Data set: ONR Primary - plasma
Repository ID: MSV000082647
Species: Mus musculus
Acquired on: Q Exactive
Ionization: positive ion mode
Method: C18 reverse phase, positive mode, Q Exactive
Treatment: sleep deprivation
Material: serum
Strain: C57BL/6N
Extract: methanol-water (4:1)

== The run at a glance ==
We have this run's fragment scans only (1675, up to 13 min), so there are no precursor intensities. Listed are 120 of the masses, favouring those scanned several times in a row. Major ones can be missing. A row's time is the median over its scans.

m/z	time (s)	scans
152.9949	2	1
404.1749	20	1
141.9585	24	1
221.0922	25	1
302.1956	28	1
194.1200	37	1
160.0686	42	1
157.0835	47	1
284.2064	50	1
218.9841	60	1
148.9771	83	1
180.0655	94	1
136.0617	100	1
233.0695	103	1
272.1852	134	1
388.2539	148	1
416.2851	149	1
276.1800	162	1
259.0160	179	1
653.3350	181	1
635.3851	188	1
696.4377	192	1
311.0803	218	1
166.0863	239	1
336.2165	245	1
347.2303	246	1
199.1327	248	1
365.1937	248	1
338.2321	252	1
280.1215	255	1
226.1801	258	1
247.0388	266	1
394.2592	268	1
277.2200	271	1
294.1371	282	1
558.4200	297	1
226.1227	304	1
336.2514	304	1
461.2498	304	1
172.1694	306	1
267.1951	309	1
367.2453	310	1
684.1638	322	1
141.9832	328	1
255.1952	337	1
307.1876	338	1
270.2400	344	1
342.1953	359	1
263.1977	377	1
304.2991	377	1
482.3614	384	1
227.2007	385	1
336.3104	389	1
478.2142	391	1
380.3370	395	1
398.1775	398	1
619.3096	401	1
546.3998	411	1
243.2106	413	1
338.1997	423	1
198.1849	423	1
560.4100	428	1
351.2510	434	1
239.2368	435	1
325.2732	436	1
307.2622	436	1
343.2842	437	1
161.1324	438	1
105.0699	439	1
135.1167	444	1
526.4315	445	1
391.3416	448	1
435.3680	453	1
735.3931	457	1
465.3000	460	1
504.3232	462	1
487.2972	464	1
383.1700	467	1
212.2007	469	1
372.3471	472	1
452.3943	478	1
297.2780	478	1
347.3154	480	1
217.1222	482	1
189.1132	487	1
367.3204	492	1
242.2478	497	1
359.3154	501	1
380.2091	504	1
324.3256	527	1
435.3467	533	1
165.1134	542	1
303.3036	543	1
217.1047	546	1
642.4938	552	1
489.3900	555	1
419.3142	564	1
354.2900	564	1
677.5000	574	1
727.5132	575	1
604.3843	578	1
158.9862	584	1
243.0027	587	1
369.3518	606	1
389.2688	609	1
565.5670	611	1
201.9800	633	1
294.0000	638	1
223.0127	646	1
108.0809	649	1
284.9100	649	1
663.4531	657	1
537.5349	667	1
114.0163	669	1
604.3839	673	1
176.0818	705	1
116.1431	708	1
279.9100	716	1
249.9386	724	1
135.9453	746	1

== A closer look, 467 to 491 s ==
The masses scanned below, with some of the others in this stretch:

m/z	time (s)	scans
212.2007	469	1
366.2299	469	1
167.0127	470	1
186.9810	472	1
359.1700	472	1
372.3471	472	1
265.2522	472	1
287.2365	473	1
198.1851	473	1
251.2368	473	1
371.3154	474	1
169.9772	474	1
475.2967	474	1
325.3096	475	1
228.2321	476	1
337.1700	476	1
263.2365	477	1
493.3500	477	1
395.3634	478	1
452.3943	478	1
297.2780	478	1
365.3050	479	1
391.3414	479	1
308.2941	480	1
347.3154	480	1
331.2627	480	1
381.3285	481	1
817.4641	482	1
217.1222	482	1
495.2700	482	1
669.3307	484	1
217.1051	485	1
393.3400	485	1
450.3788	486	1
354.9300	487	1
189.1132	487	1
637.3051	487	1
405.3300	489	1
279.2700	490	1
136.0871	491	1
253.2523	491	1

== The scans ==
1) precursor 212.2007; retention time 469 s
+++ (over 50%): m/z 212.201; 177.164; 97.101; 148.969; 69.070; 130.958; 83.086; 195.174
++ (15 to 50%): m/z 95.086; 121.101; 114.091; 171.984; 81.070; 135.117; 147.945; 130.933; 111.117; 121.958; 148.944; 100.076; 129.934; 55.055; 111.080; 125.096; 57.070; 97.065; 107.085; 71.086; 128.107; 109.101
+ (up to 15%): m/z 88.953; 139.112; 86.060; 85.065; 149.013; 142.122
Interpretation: Ion formula C13H26NO+; adduct and structure open. A better scan would help confirm this. (p = 0.98).
Peak assignments: m/z 55.055 C4H7+ (C9H19NO lost) | m/z 57.070 C4H9+ (C9H17NO lost) | m/z 69.070 C5H9+ (C8H17NO lost) | m/z 71.086 C5H11+ (C8H15NO lost) | m/z 81.070 C6H9+ (C7H17NO lost) | m/z 83.086 C6H11+ (C7H15NO lost) | m/z 85.065 C5H9O+ (C8H17N lost) | m/z 86.060 C4H8NO+ (C9H18 lost) | m/z 95.086 C7H11+ (C6H15NO lost) | m/z 97.065 C6H9O+ (C7H17N lost) | m/z 97.101 C7H13+ (C6H13NO lost) | m/z 100.076 C5H10NO+ (C8H16 lost) | m/z 107.085 C8H11+ | m/z 109.101 C8H13+ (C5H13NO lost) | m/z 111.080 C7H11O+ (C6H15N lost) | m/z 111.117 C8H15+ (C5H11NO lost) | m/z 114.091 C6H12NO+ (C7H14 lost) | m/z 125.096 C8H13O+ (C5H13N lost) | m/z 128.107 C7H14NO+ (C6H12 lost) | m/z 135.117 C10H15+ | m/z 139.112 C9H15O+ (C4H11N lost) | m/z 142.122 C8H16NO+ (C5H10 lost) | m/z 177.164 C13H21+ (H2O + NH3 lost) | m/z 195.174 C13H23O+ (NH3 lost) | m/z 212.201 C13H26NO+ precursor

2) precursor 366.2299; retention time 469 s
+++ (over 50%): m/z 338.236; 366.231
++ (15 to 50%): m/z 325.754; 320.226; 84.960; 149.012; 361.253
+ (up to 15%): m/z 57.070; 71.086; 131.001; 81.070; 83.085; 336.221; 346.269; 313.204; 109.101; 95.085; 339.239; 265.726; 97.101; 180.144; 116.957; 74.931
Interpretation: Mass differences fit CO to 338.236, CH2O2 to 320.226. Fragments with one fitting formula: 83.085 C6H11+, 81.070 C6H9+, 71.086 C5H11+, 57.070 C4H9+. No confident formula. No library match.

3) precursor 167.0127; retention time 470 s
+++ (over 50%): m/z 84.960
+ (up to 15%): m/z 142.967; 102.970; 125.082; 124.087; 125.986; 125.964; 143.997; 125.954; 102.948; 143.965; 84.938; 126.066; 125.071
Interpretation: Likely inorganic or metal-containing ion. (p = 0.80)

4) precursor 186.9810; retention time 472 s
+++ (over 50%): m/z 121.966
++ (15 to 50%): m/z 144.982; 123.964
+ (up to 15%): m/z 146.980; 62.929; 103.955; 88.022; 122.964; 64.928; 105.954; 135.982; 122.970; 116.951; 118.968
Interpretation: Likely inorganic or metal-containing ion. (p = 0.80)

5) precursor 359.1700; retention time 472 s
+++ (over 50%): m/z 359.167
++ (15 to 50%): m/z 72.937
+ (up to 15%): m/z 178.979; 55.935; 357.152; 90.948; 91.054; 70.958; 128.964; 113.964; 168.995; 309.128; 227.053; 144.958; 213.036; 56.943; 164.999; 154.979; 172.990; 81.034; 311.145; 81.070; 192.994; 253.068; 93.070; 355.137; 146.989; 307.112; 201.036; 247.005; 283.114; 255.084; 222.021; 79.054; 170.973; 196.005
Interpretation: Likely iron adduct ion: FeC17H35O2S+. A better scan would help confirm this. (p = 0.75)

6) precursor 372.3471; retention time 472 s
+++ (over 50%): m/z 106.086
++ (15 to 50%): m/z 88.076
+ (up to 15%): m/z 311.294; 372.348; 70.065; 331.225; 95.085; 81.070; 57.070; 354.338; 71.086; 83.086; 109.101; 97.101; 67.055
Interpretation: Likely N,N-bis(2-hydroxyethyl)octadecanamide, CCCCCCCCCCCCCCCCCC(=O)N(CCO)CCO or a close isomer (C22H45NO3, [M+H]+). (p = 0.76). Likely class: Fatty Acyls.
Peak assignments: m/z 70.065 C4H8N+ | m/z 88.076 C4H10NO+ | m/z 106.086 C4H12NO2+ | m/z 311.294 C20H39O2+ (C2H7NO lost) | m/z 372.348 C22H46NO3+ precursor

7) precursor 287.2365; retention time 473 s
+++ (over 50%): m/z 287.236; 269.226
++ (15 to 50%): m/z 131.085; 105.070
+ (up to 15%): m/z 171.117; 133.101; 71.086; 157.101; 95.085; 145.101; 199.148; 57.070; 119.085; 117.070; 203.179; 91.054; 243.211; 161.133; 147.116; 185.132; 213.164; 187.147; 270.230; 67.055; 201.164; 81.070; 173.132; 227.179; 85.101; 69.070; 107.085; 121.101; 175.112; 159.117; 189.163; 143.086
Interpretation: Likely formula C20H32O2 ([M+H-H2O]+, ion C20H31O+). (p = 0.86).
Peak assignments: m/z 57.070 C4H9+ | m/z 67.055 C5H7+ | m/z 69.070 C5H9+ | m/z 71.086 C5H11+ | m/z 81.070 C6H9+ | m/z 85.101 C6H13+ | m/z 91.054 C7H7+ (C13H24O lost) | m/z 95.085 C7H11+ (C13H20O lost) | m/z 105.070 C8H9+ (C12H22O lost) | m/z 107.085 C8H11+ (C12H20O lost) | m/z 117.070 C9H9+ (C11H22O lost) | m/z 119.085 C9H11+ (C11H20O lost) | m/z 121.101 C9H13+ (C11H18O lost) | m/z 131.085 C10H11+ (C10H20O lost) | m/z 133.101 C10H13+ (C10H18O lost) | m/z 143.086 C11H11+ (C9H20O lost) | m/z 145.101 C11H13+ (C9H18O lost) | m/z 147.116 C11H15+ (C9H16O lost) | m/z 157.101 C12H13+ (C8H18O lost) | m/z 159.117 C12H15+ (C8H16O lost) | m/z 161.133 C12H17+ (C8H14O lost) | m/z 171.117 C13H15+ (C7H16O lost) | m/z 173.132 C13H17+ (C7H14O lost) | m/z 175.112 C12H15O+ (C8H16 lost) | m/z 185.132 C14H17+ (C6H14O lost) | m/z 187.147 C14H19+ (C6H12O lost) | m/z 189.163 C14H21+ (C6H10O lost) | m/z 199.148 C15H19+ (C5H12O lost) | m/z 201.164 C15H21+ (C5H10O lost) | m/z 203.179 C15H23+ (C5H8O lost) | m/z 213.164 C16H21+ (C4H10O lost) | m/z 227.179 C17H23+ (C3H8O lost) | m/z 243.211 C18H27+ (C2H4O lost) | m/z 269.226 C20H29+ (H2O lost) | m/z 287.236 C20H31O+ precursor

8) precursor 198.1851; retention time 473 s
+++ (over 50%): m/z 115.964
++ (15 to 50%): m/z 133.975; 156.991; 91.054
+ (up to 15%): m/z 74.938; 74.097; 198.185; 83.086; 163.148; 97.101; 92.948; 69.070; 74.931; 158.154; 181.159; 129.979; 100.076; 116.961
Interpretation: Ion formula C12H24NO+; adduct and structure open. A better scan would help confirm this. Much of the strong signal is not assigned to this ion.

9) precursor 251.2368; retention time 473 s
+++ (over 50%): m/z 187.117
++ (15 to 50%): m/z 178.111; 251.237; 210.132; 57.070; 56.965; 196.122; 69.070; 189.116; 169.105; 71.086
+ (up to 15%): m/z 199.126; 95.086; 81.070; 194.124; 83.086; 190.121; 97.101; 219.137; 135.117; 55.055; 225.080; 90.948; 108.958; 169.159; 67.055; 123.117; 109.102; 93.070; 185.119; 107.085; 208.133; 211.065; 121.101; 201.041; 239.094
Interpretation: Ion formula C17H31O+; adduct and structure open. A better scan would help confirm this. Much of the strong signal is not assigned to this ion.

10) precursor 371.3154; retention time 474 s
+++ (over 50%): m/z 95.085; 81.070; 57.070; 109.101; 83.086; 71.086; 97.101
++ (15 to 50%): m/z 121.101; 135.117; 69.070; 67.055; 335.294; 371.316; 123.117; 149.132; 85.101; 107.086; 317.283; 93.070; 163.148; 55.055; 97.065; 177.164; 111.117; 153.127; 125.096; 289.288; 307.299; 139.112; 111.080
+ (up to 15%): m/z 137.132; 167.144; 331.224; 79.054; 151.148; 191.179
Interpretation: Likely Docosanedioate, O=C(O)CCCCCCCCCCCCCCCCCCCCC(=O)O or a close isomer (C22H42O4, [M+H]+). (p = 0.70). Likely class: Fatty Acyls.
Peak assignments: m/z 55.055 C4H7+ | m/z 57.070 C4H9+ | m/z 67.055 C5H7+ | m/z 69.070 C5H9+ | m/z 71.086 C5H11+ | m/z 79.054 C6H7+ | m/z 81.070 C6H9+ | m/z 83.086 C6H11+ | m/z 85.101 C6H13+ | m/z 93.070 C7H9+ | m/z 95.085 C7H11+ | m/z 97.065 C6H9O+ | m/z 97.101 C7H13+ | m/z 107.086 C8H11+ | m/z 109.101 C8H13+ | m/z 111.080 C7H11O+ | m/z 111.117 C8H15+ | m/z 121.101 C9H13+ | m/z 123.117 C9H15+ | m/z 125.096 C8H13O+ | m/z 135.117 C10H15+ | m/z 137.132 C10H17+ | m/z 139.112 C9H15O+ | m/z 149.132 C11H17+ | m/z 151.148 C11H19+ | m/z 153.127 C10H17O+ | m/z 163.148 C12H19+ | m/z 167.144 C11H19O+ | m/z 177.164 C13H21+ | m/z 191.179 C14H23+ | m/z 289.288 C21H37+ | m/z 307.299 C21H39O+ (CH2O2 + H2O lost) | m/z 317.283 C22H37O+ (3 H2O lost) | m/z 335.294 C22H39O2+ (2 H2O lost) | m/z 371.316 C22H43O4+ precursor

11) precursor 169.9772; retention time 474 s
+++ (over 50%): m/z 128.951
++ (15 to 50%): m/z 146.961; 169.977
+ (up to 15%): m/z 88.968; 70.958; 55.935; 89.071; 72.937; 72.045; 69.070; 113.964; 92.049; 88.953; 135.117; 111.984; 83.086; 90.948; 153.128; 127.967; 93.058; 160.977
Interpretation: Likely inorganic or metal-containing ion. (p = 0.80)

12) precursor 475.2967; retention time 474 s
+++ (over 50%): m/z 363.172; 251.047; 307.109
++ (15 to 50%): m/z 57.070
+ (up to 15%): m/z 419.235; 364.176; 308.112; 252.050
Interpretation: Likely formula C28H43O4P ([M+H]+, ion C28H44O4P+). (p = 0.90). Likely class: Organic phosphoric acids and derivatives.
Peak assignments: m/z 57.070 C4H9+ | m/z 251.047 C12H12O4P+ | m/z 307.109 C16H20O4P+ (C12H24 lost) | m/z 363.172 C20H28O4P+ (C8H16 lost) | m/z 419.235 C24H36O4P+ (C4H8 lost)

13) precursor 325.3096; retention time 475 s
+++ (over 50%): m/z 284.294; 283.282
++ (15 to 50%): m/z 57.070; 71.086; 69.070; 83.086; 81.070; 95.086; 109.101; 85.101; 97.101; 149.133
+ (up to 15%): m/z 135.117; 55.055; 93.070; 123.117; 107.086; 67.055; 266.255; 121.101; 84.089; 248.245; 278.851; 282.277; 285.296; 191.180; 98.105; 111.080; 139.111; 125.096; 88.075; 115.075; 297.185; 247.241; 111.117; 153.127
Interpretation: Best ion formula, uncertain: C21H41O2+. (p = 0.88).
Peak assignments: m/z 55.055 C4H7+ | m/z 57.070 C4H9+ | m/z 67.055 C5H7+ | m/z 69.070 C5H9+ | m/z 71.086 C5H11+ | m/z 81.070 C6H9+ | m/z 83.086 C6H11+ | m/z 85.101 C6H13+ | m/z 93.070 C7H9+ | m/z 95.086 C7H11+ | m/z 97.101 C7H13+ | m/z 107.086 C8H11+ | m/z 109.101 C8H13+ | m/z 111.080 C7H11O+ | m/z 115.075 C6H11O2+ | m/z 121.101 C9H13+ | m/z 123.117 C9H15+ | m/z 125.096 C8H13O+ | m/z 135.117 C10H15+ | m/z 139.111 C9H15O+ (C12H26O lost) | m/z 149.133 C11H17+

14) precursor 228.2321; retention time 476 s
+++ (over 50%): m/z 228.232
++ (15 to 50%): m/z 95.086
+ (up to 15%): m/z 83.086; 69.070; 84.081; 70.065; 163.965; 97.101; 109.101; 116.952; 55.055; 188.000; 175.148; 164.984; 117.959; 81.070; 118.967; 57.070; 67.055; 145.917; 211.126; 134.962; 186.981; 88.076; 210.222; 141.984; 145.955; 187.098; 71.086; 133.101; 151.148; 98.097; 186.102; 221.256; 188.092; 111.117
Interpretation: Likely formula C14H29NO ([M+H]+, ion C14H30NO+). (p = 0.85).
Peak assignments: m/z 55.055 C4H7+ (C10H23NO lost) | m/z 57.070 C4H9+ (C10H21NO lost) | m/z 67.055 C5H7+ | m/z 69.070 C5H9+ (C9H21NO lost) | m/z 70.065 C4H8N+ (C10H22O lost) | m/z 71.086 C5H11+ (C9H19NO lost) | m/z 81.070 C6H9+ | m/z 83.086 C6H11+ (C8H19NO lost) | m/z 84.081 C5H10N+ (C9H20O lost) | m/z 88.076 C4H10NO+ (C10H20 lost) | m/z 95.086 C7H11+ | m/z 97.101 C7H13+ (C7H17NO lost) | m/z 98.097 C6H12N+ (C8H18O lost) | m/z 109.101 C8H13+ | m/z 111.117 C8H15+ (C6H15NO lost) | m/z 151.148 C11H19+ | m/z 210.222 C14H28N+ (H2O lost) | m/z 228.232 C14H30NO+ precursor

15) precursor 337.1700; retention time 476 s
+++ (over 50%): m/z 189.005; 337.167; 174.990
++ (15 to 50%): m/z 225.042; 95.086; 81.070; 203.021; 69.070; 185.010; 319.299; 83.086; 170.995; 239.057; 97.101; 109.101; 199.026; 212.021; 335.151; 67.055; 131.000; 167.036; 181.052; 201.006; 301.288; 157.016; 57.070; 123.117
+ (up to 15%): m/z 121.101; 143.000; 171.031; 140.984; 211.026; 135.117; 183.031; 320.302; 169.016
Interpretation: Fragments with one fitting formula: 135.117 C10H15+, 123.117 C9H15+, 121.101 C9H13+, 109.101 C8H13+, 97.101 C7H13+, 95.086 C7H11+, 83.086 C6H11+, 81.070 C6H9+, 69.070 C5H9+, 67.055 C5H7+, 57.070 C4H9+. No confident formula. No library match.

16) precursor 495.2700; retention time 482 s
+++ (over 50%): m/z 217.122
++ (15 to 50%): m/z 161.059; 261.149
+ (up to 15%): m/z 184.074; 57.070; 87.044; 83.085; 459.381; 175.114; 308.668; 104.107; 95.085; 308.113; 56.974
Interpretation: Candidate ion formulas, none certain: C25H39N2O8+ 0.64. If C25H39N2O8+: peaks explained: 308.113 C15H18NO6+, 261.149 C16H21O3+, 217.122 C14H17O2+, 161.059 C10H9O2+, 104.107 C5H14NO+, 95.085 C7H11+, 87.044 C4H7O2+, 83.085 C6H11+, 57.070 C4H9+. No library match.

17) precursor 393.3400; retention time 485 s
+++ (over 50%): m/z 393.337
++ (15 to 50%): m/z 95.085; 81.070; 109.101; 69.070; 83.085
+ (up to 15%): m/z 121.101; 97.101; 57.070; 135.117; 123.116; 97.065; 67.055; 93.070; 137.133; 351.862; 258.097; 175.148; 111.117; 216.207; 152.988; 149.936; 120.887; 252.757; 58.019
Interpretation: Fragments with one fitting formula: 137.133 C10H17+, 135.117 C10H15+, 123.116 C9H15+, 121.101 C9H13+, 111.117 C8H15+, 109.101 C8H13+, 97.101 C7H13+, 97.065 C6H9O+, 95.085 C7H11+, 93.070 C7H9+, 83.085 C6H11+, 81.070 C6H9+, 69.070 C5H9+, 67.055 C5H7+, 57.070 C4H9+. No confident formula. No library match.

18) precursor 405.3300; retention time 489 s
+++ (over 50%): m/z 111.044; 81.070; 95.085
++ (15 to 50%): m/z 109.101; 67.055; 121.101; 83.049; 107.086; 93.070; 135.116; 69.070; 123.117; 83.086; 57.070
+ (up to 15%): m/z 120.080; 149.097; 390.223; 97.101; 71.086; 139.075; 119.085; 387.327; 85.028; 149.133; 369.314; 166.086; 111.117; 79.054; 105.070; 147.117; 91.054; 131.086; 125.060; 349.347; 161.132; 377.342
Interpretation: Fragments with one fitting formula: 149.133 C11H17+, 149.097 C10H13O+, 147.117 C11H15+, 139.075 C8H11O2+, 135.116 C10H15+, 131.086 C10H11+, 125.060 C7H9O2+, 123.117 C9H15+, 121.101 C9H13+, 120.080 C8H10N+, 119.085 C9H11+, 111.117 C8H15+, 111.044 C6H7O2+, 109.101 C8H13+, 107.086 C8H11+, 105.070 C8H9+, 97.101 C7H13+, 95.085 C7H11+, 93.070 C7H9+, 91.054 C7H7+, 85.028 C4H5O2+, 83.086 C6H11+, 83.049 C5H7O+, 81.070 C6H9+, 79.054 C6H7+, 71.086 C5H11+, 69.070 C5H9+, 67.055 C5H7+, 57.070 C4H9+. No confident formula. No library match.

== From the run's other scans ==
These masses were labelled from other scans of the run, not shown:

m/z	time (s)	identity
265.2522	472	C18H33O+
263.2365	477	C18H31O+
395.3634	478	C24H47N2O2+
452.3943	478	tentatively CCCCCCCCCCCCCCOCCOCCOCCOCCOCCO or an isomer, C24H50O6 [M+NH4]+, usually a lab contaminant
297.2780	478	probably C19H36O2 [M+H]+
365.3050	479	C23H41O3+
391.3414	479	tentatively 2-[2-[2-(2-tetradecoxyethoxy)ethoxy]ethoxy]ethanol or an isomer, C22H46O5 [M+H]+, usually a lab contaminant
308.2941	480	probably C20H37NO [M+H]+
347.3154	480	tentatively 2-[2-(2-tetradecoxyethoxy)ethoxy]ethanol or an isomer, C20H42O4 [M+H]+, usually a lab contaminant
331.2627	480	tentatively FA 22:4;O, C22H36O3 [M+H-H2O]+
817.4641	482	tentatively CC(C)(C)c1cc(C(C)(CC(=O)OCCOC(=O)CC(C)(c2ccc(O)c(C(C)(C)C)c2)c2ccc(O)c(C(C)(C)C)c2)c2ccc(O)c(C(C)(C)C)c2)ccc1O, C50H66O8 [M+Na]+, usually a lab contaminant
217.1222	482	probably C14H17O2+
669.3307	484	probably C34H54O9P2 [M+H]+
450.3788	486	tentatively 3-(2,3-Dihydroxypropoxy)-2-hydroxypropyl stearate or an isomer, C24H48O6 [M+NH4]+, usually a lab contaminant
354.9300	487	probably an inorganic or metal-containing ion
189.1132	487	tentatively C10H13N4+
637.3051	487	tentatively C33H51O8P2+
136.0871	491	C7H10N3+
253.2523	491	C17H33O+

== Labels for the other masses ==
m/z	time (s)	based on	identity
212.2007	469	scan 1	probably C13H26NO+
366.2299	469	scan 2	unlabelled
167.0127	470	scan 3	probably an inorganic or metal-containing ion
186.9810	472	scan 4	probably an inorganic or metal-containing ion
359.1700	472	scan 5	probably an iron adduct ion
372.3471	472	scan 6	likely N,N-bis(2-hydroxyethyl)octadecanamide or an isomer, C22H45NO3 [M+H]+, usually a lab contaminant
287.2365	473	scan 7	probably C20H32O2 [M+H-H2O]+
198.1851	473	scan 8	probably C12H24NO+ (the spectrum may be mixed)
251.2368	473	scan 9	probably C17H31O+ (the spectrum may be mixed)
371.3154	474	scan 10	likely Docosanedioate or an isomer, C22H42O4 [M+H]+
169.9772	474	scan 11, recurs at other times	probably an inorganic or metal-containing ion (perhaps background, or a peak's tail)
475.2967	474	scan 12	probably C28H43O4P [M+H]+
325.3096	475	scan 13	tentatively C21H41O2+
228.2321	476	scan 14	probably C14H29NO [M+H]+
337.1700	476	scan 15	unlabelled
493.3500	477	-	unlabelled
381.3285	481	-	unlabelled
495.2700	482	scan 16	unlabelled
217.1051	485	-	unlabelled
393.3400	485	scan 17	unlabelled
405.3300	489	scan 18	unlabelled
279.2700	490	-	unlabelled